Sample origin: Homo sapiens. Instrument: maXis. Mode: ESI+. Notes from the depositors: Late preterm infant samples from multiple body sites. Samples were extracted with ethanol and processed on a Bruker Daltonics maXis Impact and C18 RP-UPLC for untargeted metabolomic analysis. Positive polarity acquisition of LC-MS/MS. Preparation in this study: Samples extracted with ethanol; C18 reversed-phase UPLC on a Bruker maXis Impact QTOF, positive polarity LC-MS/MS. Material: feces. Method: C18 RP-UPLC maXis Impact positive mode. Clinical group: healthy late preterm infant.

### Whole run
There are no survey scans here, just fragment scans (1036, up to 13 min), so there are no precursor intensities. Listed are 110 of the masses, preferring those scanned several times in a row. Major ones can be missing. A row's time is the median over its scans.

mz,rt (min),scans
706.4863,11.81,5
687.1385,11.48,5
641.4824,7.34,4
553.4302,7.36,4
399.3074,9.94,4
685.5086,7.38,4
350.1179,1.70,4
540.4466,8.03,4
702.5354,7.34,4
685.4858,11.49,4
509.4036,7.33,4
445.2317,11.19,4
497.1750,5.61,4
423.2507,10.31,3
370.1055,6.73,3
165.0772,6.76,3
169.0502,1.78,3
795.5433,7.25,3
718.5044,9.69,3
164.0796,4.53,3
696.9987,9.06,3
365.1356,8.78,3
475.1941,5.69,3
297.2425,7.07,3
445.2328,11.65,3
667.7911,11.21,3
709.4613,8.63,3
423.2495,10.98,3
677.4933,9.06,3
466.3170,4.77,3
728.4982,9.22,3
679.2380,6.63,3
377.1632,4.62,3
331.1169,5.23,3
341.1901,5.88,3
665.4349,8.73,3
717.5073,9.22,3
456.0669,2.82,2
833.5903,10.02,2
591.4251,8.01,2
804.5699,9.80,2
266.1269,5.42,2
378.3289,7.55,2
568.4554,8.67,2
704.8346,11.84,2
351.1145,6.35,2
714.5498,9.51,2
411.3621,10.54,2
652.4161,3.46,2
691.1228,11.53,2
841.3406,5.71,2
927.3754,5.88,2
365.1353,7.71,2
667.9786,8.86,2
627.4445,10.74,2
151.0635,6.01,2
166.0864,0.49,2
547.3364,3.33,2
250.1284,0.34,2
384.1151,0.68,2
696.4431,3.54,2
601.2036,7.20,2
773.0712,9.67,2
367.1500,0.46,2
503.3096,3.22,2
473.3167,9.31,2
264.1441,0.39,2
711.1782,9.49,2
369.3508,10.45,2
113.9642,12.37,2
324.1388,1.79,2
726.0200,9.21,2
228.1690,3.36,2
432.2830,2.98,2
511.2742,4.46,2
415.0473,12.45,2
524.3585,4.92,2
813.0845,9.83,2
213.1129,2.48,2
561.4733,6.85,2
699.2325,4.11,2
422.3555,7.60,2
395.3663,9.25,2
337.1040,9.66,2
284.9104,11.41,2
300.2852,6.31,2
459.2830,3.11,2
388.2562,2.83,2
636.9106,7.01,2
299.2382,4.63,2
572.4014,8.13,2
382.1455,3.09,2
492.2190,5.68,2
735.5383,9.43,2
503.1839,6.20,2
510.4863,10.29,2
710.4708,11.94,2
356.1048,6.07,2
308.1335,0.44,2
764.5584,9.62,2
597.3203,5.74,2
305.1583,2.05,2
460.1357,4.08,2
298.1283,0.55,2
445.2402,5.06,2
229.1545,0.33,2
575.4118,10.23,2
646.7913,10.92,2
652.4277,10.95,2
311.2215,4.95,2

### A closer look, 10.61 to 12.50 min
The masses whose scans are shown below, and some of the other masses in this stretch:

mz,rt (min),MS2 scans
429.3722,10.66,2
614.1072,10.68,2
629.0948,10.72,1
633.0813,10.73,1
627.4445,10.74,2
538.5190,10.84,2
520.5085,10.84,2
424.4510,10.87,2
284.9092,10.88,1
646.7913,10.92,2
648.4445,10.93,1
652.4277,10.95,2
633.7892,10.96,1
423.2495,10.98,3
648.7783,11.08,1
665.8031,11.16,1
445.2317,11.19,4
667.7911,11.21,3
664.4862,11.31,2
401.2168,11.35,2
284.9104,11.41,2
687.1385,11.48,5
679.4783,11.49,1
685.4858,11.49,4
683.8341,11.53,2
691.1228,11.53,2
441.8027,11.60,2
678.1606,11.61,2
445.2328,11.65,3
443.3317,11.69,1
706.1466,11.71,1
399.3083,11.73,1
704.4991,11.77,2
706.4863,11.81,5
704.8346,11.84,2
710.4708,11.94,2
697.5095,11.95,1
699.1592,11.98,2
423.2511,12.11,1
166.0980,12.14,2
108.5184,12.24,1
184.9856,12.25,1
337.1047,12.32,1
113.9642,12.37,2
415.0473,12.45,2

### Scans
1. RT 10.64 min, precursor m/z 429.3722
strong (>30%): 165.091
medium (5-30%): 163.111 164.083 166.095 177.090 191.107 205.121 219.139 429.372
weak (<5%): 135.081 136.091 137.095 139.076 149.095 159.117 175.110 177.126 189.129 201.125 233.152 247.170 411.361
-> Likely formula C29H48O2 ([M+H]+, ion C29H49O2+). Estimated probability 0.74.
Peak formulas, by exact mass: 429.372 = C29H49O2+ precursor | 233.152 = C15H21O2+ loss of C14H28 | 219.139 = C14H19O2+ | 205.121 = C13H17O2+ | 191.107 = C12H15O2+ | 177.090 = C11H13O2+ | 165.091 = C10H13O2+ | 163.111 = C11H15O+ | 149.095 = C10H13O+

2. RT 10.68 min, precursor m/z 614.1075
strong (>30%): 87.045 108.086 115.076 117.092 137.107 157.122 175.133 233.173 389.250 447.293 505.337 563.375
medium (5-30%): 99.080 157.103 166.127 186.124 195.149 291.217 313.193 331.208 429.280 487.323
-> Small ions: 87.045 C4H7O2+. No formula scored well. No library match.

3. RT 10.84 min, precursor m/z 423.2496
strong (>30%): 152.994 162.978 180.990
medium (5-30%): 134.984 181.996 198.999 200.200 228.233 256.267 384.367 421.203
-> Tentatively dibutyl 2-dibutoxyphosphorylbutanedioate, CCCCOC(=O)CC(C(=O)OCCCC)P(=O)(OCCCC)OCCCC (C20H39O7P, [M+H]+). Estimated probability 0.62.
Peak formulas, by exact mass: 180.990 = C4H6O6P+ | 162.978 = C4H4O5P+ | 152.994 = C3H6O5P+ | 134.984 = C3H4O4P+
Possible structures for C20H39O7P [M+H]+ (probability): 0.62 dibutyl 2-dibutoxyphosphorylbutanedioate, CCCCOC(=O)CC(C(=O)OCCCC)P(=O)(OCCCC)OCCCC | 0.38 none of these

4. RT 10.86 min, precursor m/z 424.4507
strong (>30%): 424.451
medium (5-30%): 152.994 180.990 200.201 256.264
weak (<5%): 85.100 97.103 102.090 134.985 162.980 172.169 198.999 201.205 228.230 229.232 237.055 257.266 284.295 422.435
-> The ion is C28H58NO+. This scan alone may not settle the call.

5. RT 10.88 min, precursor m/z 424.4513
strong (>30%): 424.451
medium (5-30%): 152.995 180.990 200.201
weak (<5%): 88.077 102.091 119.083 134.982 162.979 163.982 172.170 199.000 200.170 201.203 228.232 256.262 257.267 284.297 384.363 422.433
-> The ion is C28H58NO+. This scan alone may not settle the call.

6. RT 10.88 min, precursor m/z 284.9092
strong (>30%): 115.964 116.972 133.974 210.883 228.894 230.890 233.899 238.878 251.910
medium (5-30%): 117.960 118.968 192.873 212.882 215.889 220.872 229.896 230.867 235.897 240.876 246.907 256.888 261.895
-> Reads as inorganic or metal-containing ion. Estimated probability 0.80.

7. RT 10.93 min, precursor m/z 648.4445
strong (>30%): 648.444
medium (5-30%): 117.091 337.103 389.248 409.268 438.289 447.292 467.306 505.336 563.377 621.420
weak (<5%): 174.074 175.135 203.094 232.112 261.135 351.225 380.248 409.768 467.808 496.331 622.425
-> Ranked ion formulas (unconfirmed): C35H63NNaO8+ 0.10. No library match.

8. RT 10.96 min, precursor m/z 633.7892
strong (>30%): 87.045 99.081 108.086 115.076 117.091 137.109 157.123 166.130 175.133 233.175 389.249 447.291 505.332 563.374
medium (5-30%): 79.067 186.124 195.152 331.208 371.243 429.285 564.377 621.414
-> Small ions: 137.109 C8H13N2+, 87.045 C4H7O2+. No formula scored well. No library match.

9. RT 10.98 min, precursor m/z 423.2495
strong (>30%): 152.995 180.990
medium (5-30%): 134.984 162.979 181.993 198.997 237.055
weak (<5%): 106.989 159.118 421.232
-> Tentatively dibutyl 2-dibutoxyphosphorylbutanedioate, CCCCOC(=O)CC(C(=O)OCCCC)P(=O)(OCCCC)OCCCC (C20H39O7P, [M+H]+). Estimated probability 0.64. Likely class: Organic phosphonic acids and derivatives.
Peak formulas, by exact mass: 237.055 = C8H14O6P+ loss of C12H26O | 180.990 = C4H6O6P+ | 162.979 = C4H4O5P+ | 159.118 = C12H15+ | 152.995 = C3H6O5P+ | 134.984 = C3H4O4P+ | 106.989 = C2H4O3P+
Possible structures for C20H39O7P [M+H]+ (probability): 0.64 dibutyl 2-dibutoxyphosphorylbutanedioate, CCCCOC(=O)CC(C(=O)OCCCC)P(=O)(OCCCC)OCCCC | 0.36 none of these

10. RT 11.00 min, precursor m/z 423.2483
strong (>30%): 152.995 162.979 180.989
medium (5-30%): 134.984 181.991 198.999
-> Tentatively dibutyl 2-dibutoxyphosphorylbutanedioate, CCCCOC(=O)CC(C(=O)OCCCC)P(=O)(OCCCC)OCCCC (C20H39O7P, [M+H]+). Estimated probability 0.64. Likely class: Organic phosphonic acids and derivatives.
Peak formulas, by exact mass: 198.999 = C4H8O7P+ | 180.989 = C4H6O6P+ | 162.979 = C4H4O5P+ | 152.995 = C3H6O5P+ | 134.984 = C3H4O4P+
Possible structures for C20H39O7P [M+H]+ (probability): 0.64 dibutyl 2-dibutoxyphosphorylbutanedioate, CCCCOC(=O)CC(C(=O)OCCCC)P(=O)(OCCCC)OCCCC | 0.36 none of these

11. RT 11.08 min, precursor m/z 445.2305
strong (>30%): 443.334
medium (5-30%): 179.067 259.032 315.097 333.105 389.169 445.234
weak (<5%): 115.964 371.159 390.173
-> Best ion formula, uncertain: C20H39NaO7P+. Much of the strong signal is not assigned to this ion.

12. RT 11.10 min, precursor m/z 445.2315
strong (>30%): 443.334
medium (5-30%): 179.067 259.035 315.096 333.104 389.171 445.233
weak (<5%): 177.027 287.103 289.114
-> The ion is C20H39NaO7P+. This ion alone may not settle the call. Much of the strong signal is not assigned to this ion.

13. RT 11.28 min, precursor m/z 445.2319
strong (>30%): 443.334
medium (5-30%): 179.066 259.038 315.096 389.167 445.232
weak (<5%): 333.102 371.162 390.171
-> The ion is C20H39NaO7P+. This ion alone may not settle the call. Much of the strong signal is not assigned to this ion.

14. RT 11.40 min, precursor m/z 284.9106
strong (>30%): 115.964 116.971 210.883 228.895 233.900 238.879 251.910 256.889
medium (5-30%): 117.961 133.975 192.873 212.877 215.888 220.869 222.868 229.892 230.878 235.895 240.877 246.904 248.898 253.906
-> Reads as inorganic or metal-containing ion. Estimated probability 0.80.

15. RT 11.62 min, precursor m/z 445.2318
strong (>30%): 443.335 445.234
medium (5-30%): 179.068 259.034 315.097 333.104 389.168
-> Best ion formula, uncertain: C20H39NaO7P+. Much of the strong signal is not assigned to this ion.

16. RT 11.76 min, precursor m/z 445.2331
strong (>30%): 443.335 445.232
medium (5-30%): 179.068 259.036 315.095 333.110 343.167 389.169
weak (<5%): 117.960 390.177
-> Best ion formula, uncertain: C20H39NaO7P+. Much of the strong signal is not assigned to this ion.

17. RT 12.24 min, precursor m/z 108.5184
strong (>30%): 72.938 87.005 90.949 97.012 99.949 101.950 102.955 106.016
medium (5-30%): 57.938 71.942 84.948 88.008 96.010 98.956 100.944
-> Reads as inorganic or metal-containing ion. This scan alone may not settle the call. Estimated probability 0.78.

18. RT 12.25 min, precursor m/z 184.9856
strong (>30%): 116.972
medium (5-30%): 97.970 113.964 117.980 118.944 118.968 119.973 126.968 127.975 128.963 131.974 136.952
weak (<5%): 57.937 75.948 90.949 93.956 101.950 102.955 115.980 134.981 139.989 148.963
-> Reads as inorganic or metal-containing ion. Estimated probability 0.80.

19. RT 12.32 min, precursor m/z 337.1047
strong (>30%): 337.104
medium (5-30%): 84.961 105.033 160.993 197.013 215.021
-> Best ion formula, uncertain: C18H18NaO5+. This scan alone may not settle the call.

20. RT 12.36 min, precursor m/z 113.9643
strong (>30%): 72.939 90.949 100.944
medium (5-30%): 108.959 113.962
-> Reads as inorganic or metal-containing ion. Estimated probability 0.80.

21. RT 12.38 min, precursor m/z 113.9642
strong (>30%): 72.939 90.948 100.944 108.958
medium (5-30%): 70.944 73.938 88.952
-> Reads as inorganic or metal-containing ion. Estimated probability 0.80.

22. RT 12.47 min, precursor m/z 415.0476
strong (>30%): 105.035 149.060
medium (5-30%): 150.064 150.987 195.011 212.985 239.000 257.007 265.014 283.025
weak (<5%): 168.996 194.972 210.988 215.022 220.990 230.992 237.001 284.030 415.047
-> Ranked ion formulas (unconfirmed): C18H16NaO8S+ 0.23. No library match.

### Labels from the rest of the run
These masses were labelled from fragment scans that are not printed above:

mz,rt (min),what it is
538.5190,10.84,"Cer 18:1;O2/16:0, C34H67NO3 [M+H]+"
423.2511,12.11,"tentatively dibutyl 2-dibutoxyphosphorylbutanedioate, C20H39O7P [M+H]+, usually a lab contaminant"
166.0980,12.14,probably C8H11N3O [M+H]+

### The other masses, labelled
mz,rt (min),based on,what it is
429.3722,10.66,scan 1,probably C29H48O2 [M+H]+
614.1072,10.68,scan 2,unlabelled
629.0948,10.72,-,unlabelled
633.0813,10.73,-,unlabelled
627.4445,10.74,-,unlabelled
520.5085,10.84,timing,probably [M+H-H2O]+ of the molecule that gives 538.5190 (Cer 18:1;O2/16:0)
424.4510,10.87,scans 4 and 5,probably C28H58NO+
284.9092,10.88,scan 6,probably an inorganic or metal-containing ion
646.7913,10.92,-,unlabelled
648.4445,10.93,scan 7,unlabelled
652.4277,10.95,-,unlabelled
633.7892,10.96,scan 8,unlabelled
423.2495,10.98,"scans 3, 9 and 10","tentatively dibutyl 2-dibutoxyphosphorylbutanedioate, C20H39O7P [M+H]+, usually a lab contaminant"
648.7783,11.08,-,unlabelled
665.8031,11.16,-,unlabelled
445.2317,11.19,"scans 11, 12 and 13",tentatively C20H39NaO7P+ (the spectrum may be mixed)
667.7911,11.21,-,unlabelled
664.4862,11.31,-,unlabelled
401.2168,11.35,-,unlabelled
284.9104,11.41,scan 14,probably an inorganic or metal-containing ion
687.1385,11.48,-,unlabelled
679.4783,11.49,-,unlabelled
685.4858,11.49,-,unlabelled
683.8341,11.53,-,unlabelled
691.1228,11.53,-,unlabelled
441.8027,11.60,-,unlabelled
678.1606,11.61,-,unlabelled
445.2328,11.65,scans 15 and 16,tentatively C20H39NaO7P+ (the spectrum may be mixed)
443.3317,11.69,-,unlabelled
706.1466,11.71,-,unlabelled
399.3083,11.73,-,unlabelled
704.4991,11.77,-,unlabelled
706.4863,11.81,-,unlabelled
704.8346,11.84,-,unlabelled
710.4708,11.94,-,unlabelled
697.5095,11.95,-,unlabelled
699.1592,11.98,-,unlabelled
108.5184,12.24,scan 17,probably an inorganic or metal-containing ion
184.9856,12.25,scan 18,probably an inorganic or metal-containing ion
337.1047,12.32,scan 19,tentatively C18H18NaO5+
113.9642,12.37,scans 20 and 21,probably an inorganic or metal-containing ion
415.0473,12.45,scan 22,unlabelled

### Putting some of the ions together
- At 10.84 min, 2 masses probably come from one molecule, Cer 18:1;O2/16:0 (C34H67NO3): 538.5190 [M+H]+ and 520.5085 [M+H-H2O]+.